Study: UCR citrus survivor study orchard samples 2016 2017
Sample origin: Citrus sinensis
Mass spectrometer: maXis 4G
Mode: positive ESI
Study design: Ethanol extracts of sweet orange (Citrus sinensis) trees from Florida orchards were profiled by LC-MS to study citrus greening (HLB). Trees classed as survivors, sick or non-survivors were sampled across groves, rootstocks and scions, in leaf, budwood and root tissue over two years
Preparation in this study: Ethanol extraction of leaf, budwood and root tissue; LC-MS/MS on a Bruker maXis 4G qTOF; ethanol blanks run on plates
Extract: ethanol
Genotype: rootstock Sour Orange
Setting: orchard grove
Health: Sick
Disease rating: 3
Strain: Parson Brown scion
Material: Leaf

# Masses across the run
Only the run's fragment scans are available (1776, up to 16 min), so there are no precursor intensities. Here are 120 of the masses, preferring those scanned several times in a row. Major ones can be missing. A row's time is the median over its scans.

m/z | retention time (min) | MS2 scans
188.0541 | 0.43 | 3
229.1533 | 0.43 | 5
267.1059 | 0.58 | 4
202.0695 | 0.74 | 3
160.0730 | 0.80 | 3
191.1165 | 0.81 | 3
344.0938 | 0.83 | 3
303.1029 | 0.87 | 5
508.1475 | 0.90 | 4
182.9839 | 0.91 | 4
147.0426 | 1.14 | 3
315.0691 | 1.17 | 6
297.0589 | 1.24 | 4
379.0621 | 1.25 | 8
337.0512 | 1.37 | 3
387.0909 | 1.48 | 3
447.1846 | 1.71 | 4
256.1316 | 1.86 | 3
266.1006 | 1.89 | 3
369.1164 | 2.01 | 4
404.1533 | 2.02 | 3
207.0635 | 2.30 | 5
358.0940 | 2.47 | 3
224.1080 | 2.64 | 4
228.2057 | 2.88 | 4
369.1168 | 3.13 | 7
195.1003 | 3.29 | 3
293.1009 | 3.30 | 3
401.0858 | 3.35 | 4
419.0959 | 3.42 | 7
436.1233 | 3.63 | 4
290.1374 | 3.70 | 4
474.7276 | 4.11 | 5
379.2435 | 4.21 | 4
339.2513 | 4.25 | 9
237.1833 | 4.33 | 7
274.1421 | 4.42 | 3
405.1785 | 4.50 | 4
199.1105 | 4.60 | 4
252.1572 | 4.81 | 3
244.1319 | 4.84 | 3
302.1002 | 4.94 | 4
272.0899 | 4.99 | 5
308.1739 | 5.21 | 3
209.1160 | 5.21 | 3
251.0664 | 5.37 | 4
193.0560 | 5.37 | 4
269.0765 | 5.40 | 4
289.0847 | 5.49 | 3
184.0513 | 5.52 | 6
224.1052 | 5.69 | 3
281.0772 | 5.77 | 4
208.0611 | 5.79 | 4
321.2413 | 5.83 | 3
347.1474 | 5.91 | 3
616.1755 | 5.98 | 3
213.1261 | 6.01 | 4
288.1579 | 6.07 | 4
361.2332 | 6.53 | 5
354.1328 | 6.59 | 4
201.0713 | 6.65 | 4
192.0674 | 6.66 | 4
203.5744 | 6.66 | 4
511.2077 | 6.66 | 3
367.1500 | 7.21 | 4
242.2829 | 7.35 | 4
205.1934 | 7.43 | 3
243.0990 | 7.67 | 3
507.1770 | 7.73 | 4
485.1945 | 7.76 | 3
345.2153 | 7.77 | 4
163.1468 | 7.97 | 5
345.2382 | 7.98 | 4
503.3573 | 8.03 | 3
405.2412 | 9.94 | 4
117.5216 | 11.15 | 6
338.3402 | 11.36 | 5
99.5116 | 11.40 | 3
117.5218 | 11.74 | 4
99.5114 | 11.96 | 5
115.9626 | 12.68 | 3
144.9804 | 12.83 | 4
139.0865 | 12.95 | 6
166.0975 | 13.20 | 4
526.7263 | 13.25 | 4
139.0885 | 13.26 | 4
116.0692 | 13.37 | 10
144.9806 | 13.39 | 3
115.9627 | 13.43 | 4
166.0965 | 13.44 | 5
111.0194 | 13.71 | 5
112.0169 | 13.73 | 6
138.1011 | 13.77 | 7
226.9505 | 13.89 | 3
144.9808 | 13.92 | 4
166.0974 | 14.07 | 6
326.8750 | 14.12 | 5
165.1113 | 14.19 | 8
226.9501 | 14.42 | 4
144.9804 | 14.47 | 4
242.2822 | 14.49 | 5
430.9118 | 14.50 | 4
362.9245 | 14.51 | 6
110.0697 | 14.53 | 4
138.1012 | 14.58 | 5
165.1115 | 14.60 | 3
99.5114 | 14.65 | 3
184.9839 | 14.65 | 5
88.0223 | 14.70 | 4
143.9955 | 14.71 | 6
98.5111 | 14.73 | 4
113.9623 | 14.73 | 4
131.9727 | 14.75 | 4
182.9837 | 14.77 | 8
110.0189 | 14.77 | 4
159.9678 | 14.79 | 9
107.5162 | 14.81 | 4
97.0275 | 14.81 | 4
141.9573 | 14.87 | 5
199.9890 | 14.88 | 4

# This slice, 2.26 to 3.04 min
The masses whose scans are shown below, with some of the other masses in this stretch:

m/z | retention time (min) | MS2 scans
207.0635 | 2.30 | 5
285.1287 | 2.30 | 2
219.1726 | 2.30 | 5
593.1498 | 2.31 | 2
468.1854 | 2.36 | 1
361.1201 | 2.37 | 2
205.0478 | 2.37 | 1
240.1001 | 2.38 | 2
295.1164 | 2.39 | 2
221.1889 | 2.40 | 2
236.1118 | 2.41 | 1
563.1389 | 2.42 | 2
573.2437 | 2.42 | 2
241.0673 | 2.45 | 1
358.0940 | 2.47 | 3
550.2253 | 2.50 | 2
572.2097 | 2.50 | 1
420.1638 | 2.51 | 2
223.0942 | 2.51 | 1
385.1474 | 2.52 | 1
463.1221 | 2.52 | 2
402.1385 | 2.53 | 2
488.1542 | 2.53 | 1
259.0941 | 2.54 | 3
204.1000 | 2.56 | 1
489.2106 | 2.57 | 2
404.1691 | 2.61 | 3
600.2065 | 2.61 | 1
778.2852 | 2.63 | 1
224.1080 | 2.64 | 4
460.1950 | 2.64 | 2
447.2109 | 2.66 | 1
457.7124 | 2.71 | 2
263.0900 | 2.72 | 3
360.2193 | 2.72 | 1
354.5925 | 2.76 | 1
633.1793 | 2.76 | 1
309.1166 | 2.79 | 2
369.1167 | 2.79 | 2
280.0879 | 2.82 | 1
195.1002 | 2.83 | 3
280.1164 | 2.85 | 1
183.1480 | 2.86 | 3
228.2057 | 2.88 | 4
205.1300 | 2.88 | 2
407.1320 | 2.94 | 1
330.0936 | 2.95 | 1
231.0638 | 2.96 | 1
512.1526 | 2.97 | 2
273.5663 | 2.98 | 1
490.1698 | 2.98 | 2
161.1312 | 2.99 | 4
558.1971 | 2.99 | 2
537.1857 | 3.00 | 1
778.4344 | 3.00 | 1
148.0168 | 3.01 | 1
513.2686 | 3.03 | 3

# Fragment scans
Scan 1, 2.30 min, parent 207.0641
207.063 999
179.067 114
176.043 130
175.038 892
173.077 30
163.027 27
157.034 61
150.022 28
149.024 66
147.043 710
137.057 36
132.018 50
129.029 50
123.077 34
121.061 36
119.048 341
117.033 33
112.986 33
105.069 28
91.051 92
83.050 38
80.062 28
Ion formula C11H11O4+; adduct and structure open. May be an in-source fragment.
Fragment ions: 119.048 C8H7O+ loss of C3H4O3; 147.043 C9H7O2+ loss of C2H4O2; 175.038 C10H7O3+ loss of CH4O; 207.063 C11H11O4+ (precursor)

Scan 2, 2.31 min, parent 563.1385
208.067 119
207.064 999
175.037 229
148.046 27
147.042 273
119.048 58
Ion formula C26H27O14+; adduct and structure open.
Fragment ions: 119.048 C8H7O+; 147.042 C9H7O2+; 175.037 C10H7O3+; 207.064 C11H11O4+

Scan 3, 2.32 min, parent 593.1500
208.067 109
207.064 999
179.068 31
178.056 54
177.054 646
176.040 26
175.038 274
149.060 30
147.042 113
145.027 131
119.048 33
Ion formula C27H29O15+; adduct and structure open. Class: Organooxygen compounds.
Fragment ions: 145.027 C9H5O2+; 147.042 C9H7O2+; 175.038 C10H7O3+; 177.054 C10H9O3+; 207.064 C11H11O4+

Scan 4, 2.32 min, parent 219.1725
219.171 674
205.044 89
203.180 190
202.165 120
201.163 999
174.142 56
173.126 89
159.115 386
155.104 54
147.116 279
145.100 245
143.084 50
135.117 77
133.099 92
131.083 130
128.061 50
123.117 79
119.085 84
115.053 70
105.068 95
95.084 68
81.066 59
Ion formula C15H23O+; adduct and structure open.
Fragment ions: 95.084 C7H11+; 105.068 C8H9+; 115.053 C9H7+; 119.085 C9H11+; 131.083 C10H11+ loss of C5H12O; 145.100 C11H13+ loss of C4H10O; 147.116 C11H15+ loss of C4H8O; 159.115 C12H15+ loss of C3H8O; 201.163 C15H21+ loss of H2O; 219.171 C15H23O+ (precursor)

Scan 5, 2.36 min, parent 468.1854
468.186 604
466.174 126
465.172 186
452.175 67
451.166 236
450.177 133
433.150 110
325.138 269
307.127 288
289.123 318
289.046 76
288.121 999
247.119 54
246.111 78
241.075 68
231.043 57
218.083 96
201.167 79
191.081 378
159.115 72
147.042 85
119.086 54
Mass differences fit C6H12O6 to 288.121. Fragments with one fitting formula: 159.115 C12H15+. Formula candidates: C21H31N3O7P+, score 0.14. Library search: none.

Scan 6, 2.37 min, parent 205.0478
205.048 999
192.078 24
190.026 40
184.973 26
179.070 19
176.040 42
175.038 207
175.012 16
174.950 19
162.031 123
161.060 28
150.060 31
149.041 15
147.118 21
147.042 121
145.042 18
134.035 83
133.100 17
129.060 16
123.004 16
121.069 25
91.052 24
Ion formula C11H9O4+; adduct and structure open.
Fragment ions: 134.035 C8H6O2+•; 147.042 C9H7O2+ loss of C2H2O2; 175.038 C10H7O3+ loss of CH2O; 205.048 C11H9O4+ (precursor)

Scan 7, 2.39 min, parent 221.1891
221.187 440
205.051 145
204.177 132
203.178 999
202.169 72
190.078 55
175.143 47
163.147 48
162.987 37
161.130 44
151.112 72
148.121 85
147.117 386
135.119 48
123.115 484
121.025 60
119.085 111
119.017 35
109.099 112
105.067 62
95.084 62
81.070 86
Ion formula C15H25O+; adduct and structure open.
Fragment ions: 81.070 C6H9+; 95.084 C7H11+; 119.085 C9H11+; 123.115 C9H15+ loss of C6H10O; 161.130 C12H17+ loss of C3H8O; 163.147 C12H19+ loss of C3H6O; 203.178 C15H23+ loss of H2O; 221.187 C15H25O+ (precursor)

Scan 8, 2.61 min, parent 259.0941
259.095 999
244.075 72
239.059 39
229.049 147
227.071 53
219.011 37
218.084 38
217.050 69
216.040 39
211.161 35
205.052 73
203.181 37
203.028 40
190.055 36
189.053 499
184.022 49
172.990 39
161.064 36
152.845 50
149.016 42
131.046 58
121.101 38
Ion formula C15H15O4+; adduct and structure open.
Fragment ions: 189.053 C11H9O3+ loss of C4H6O; 229.049 C13H9O4+ loss of C2H6; 259.095 C15H15O4+ (precursor)

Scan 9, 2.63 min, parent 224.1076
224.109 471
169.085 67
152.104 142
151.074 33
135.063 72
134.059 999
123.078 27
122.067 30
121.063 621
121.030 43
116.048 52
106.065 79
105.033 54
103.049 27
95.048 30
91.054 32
Ion formula C12H18NOS+; adduct and structure open.
Ranked candidates for C12H17NOS [M+H]+: S-butyl 2-(methylamino)benzenecarbothioate, CCCCSC(=O)c1ccccc1NC (0.12); none of these (0.88)
Fragment ions: 105.033 C7H5O+; 106.065 C7H8N+; 116.048 C8H6N+; 121.063 C8H9O+; 134.059 C8H8NO+ loss of C4H10S; 224.109 C12H18NOS+ (precursor)

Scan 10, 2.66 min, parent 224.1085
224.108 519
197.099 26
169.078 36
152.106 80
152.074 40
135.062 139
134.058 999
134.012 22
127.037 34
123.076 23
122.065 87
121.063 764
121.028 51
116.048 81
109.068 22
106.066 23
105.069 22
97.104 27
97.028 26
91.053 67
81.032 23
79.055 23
Ion formula C12H18NOS+; adduct and structure open.
Ranked candidates for C12H17NOS [M+H]+: S-butyl 2-(methylamino)benzenecarbothioate, CCCCSC(=O)c1ccccc1NC (0.12); none of these (0.88)
Fragment ions: 91.053 C7H7+; 116.048 C8H6N+; 121.063 C8H9O+; 134.058 C8H8NO+ loss of C4H10S; 152.106 C9H14NO+ loss of C3H4S; 224.108 C12H18NOS+ (precursor)

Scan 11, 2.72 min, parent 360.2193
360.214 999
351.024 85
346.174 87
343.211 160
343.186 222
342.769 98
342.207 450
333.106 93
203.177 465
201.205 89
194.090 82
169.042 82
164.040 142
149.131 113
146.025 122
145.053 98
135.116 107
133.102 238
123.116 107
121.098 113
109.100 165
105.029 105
Mass differences fit H2O to 342.207. Fragments with one fitting formula: 149.131 C11H17+, 135.116 C10H15+, 123.116 C9H15+, 109.100 C8H13+. No formula scored well. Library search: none.

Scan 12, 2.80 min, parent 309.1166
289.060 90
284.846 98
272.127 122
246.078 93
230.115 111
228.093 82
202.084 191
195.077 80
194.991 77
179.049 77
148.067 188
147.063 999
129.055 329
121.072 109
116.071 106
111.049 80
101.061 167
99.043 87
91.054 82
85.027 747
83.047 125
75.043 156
Ion formula C12H21O9+; adduct and structure open.
Ranked candidates: Neohesperidose, CC1OC(OC2C(O)OC(CO)C(O)C2O)C(O)C(O)C1O as [M+H-H2O]+ (0.46); OCC1OC(OC2C3COC2C(O)CO3)C(O)C(O)C1O as [M+H]+ (0.09); CC1(C(=O)O)OC1CCOC1OC(CO)C(O)C(O)C1O as [M+H]+ (0.06); none of these (0.39)
Fragment ions: 75.043 C3H7O2+; 83.047 C5H7O+; 85.027 C4H5O2+; 91.054 C7H7+; 99.043 C5H7O2+; 147.063 C6H11O4+

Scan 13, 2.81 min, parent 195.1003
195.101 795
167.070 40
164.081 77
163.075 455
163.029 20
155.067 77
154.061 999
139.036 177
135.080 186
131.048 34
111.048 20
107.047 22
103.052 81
Neutral formula C11H14O3 ([M+H]+); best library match 4-Allyl-2,6-dimethoxyphenol, SMILES c1(OC)cc(CC=C)cc(OC)c1O.
Fragment ions: 131.048 C9H7O+; 135.080 C9H11O+ loss of C2H4O2; 154.061 C8H10O3+•; 163.075 C10H11O2+ loss of CH4O; 195.101 C11H15O3+ (precursor)

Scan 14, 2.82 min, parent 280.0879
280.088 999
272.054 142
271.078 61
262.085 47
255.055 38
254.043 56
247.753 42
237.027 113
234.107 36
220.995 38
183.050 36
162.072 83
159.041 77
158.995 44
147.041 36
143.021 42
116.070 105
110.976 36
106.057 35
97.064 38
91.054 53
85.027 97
Fragments with one fitting formula: 85.027 C4H5O2+. No formula scored well. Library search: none.

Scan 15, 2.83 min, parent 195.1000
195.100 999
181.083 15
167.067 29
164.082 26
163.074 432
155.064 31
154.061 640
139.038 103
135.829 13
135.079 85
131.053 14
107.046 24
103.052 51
[M+H]+, C11H14O3, C=CCc1cc(OC)c(O)c(OC)c1, 4-Allyl-2,6-dimethoxyphenol [level 2].
Fragment ions: 103.052 C8H7+ loss of C3H8O3; 135.079 C9H11O+ loss of C2H4O2; 139.038 C7H7O3+ loss of C4H8; 154.061 C8H10O3+•; 163.074 C10H11O2+ loss of CH4O; 195.100 C11H15O3+ (precursor)

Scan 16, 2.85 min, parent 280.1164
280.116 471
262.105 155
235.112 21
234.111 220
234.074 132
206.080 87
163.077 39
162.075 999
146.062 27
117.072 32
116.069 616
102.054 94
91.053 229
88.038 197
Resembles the [M+H]+ spectrum of N-Phenylacetylglutamic acid (O=C(O)CCC(NC(=O)Cc1ccccc1)C(=O)O, m/z 266.1023); the precursor differs by +CH2. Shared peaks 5, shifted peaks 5. So [M+H]+ of C14H17NO5. Reads as one more CH2 (methylated form or homolog). Treat the relationship as a lead only.
Fragment ions: 88.038 C3H6NO2+; 91.053 C7H7+; 102.054 C4H8NO2+; 116.069 C5H10NO2+; 162.075 C6H12NO4+; 206.080 C11H12NO3+ loss of C3H6O2; 234.074 C12H12NO4+ loss of C2H6O; 234.111 C13H16NO3+ loss of CH2O2; 262.105 C14H16NO4+ loss of H2O; 280.116 C14H18NO5+ (precursor)

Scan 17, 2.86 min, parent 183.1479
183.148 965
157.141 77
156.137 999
Likely formula C10H18N2O ([M+H]+, ion C10H19N2O+).
Fragment ions: 156.137 C9H18NO+ loss of HCN; 183.148 C10H19N2O+ (precursor)

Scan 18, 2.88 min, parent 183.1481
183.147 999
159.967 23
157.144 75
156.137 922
Likely formula C10H18N2O ([M+H]+, ion C10H19N2O+).
Fragment ions: 156.137 C9H18NO+ loss of HCN; 183.147 C10H19N2O+ (precursor)

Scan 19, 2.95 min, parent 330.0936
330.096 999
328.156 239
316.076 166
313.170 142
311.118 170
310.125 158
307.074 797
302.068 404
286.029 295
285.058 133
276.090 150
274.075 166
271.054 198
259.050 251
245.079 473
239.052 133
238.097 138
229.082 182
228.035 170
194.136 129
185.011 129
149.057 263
Tentative composition C17H16NO6+. This scan alone may not settle the call. Much of the strong signal is not assigned to this ion.

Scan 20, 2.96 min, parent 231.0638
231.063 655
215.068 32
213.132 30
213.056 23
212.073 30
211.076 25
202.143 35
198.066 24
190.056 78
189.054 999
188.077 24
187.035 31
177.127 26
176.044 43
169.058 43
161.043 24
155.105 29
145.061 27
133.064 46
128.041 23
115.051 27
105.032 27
Ion formula C13H11O4+; adduct and structure open. This scan alone may not settle the call.
Fragment ions: 133.064 C9H9O+ loss of C4H2O3; 189.054 C11H9O3+ loss of C2H2O; 231.063 C13H11O4+ (precursor)

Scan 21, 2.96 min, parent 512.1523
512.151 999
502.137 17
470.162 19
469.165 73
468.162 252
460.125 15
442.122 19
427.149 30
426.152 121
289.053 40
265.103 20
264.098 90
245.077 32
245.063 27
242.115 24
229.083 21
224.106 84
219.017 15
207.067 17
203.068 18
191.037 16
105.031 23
Likely formula C24H27NO10 ([M+Na]+, ion C24H27NNaO10+).
Fragment ions: 105.031 C5H6NaO+; 203.068 C12H11O3+; 224.106 C15H14NO+; 229.083 C14H13O3+; 242.115 C15H16NO2+; 245.063 C10H13O7+; 245.077 C12H14NaO4+; 264.098 C15H15NNaO2+; 289.053 C11H13O9+; 426.152 C23H24NO7+ loss of CH3NaO3; 512.151 C24H27NNaO10+ (precursor)

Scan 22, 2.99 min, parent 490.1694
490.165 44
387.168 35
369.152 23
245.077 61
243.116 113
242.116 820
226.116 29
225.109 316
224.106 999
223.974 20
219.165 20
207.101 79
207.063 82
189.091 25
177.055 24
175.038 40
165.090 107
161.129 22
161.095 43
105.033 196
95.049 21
Comes out with scan 21, and the two masses fit one molecule, C24H27NO10, as [M+Na]+ there and [M+H]+ here. So this ion is probably C24H28NO10+.
Ranked candidates for C24H27NO10 [M+H]+: O=C(O)CC(=O)OCC1OC(OC(CNC(=O)c2ccccc2)c2ccccc2)C(O)C(O)C1O (in silico) (0.19); none of these (0.81)
Fragment ions: 105.033 C7H5O+; 161.095 C11H13O+; 165.090 C10H13O2+; 175.038 C10H7O3+; 207.063 C11H11O4+; 207.101 C12H15O3+; 224.106 C15H14NO+; 242.116 C15H16NO2+; 243.116 C19H15+; 490.165 C24H28NO10+ (precursor)

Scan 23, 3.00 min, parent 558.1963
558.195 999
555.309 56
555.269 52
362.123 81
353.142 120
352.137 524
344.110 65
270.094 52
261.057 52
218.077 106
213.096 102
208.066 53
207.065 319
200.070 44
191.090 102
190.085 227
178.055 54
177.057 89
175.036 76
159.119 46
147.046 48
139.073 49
Tentative composition C28H32NO11+. This scan alone may not settle the call.
Fragment ions: 139.073 C8H11O2+; 177.057 C13H7N+•; 190.085 C11H12NO2+; 200.070 C12H10NO2+; 207.065 C14H9NO+•; 213.096 C7H17O7+; 261.057 C10H13O8+; 270.094 C12H16NO6+; 344.110 C18H18NO6+; 352.137 C17H22NO7+; 558.195 C28H32NO11+ (precursor)

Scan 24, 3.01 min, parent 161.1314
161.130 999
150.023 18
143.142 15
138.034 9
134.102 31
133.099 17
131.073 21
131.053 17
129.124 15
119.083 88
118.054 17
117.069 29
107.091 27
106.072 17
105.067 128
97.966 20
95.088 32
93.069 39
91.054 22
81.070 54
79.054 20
Ion formula C12H17+; adduct and structure open. This scan alone may not settle the call.

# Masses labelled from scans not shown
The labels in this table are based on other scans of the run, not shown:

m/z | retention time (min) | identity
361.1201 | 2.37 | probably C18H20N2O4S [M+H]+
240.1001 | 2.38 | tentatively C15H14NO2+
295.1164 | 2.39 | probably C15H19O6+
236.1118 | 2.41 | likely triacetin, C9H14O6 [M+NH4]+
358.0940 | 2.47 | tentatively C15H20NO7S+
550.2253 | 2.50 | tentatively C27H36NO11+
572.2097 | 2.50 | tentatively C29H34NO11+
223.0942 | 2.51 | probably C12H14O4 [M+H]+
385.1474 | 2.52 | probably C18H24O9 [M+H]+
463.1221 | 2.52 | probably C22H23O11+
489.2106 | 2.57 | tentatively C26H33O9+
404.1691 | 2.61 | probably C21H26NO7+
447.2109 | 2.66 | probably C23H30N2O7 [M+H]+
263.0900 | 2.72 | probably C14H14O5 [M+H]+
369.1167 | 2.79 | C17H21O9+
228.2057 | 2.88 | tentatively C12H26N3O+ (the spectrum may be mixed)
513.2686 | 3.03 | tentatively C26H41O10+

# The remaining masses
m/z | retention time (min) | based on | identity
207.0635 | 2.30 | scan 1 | C11H11O4+
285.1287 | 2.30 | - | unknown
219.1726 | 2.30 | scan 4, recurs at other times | C15H23O+ (perhaps background, or a peak's tail)
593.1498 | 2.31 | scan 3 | C27H29O15+
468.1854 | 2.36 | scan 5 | unknown
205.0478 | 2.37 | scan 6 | C11H9O4+
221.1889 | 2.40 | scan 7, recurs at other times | C15H25O+ (perhaps background, or a peak's tail)
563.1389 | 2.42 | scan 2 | C26H27O14+
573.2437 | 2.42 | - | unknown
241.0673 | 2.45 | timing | probably [M+Na]+ of the molecule that gives 236.1118 (likely triacetin)
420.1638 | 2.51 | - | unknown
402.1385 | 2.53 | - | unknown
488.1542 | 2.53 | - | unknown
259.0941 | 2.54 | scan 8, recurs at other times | C15H15O4+ (perhaps background, or a peak's tail)
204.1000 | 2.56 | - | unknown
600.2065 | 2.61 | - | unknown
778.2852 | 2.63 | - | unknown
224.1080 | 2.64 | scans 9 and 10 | C12H18NOS+
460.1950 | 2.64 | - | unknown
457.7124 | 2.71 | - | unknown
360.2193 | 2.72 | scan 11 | unknown
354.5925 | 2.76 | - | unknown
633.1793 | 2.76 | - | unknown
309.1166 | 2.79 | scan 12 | C12H21O9+
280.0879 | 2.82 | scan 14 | unknown
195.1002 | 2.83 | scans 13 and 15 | putatively 4-Allyl-2,6-dimethoxyphenol, C11H14O3 [M+H]+
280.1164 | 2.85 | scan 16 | probably C14H17NO5 [M+H]+
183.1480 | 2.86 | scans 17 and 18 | probably C10H18N2O [M+H]+
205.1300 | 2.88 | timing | probably [M+Na]+ of the molecule that gives 183.1480 (C10H18N2O)
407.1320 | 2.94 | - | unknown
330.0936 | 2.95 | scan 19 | tentatively C17H16NO6+ (the spectrum may be mixed)
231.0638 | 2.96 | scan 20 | probably C13H11O4+
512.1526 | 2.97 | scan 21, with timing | probably [M+Na]+ of the molecule that gives 490.1698 (C24H27NO10)
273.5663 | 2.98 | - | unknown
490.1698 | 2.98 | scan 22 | probably C24H27NO10 [M+H]+
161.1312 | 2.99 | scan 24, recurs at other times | probably C12H17+ (perhaps background, or a peak's tail)
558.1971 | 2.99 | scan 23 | tentatively C28H32NO11+
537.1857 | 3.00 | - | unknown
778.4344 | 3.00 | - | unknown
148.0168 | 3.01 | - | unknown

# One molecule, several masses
- At 2.41 min, 2 masses probably come from one molecule, likely triacetin (C9H14O6): 236.1118 [M+NH4]+ and 241.0673 [M+Na]+.
- At 2.86 min, 2 masses probably come from one molecule, C10H18N2O: 183.1480 [M+H]+ and 205.1300 [M+Na]+.
- At 2.98 min, 2 masses probably come from one molecule, C24H27NO10: 490.1698 [M+H]+ and 512.1526 [M+Na]+.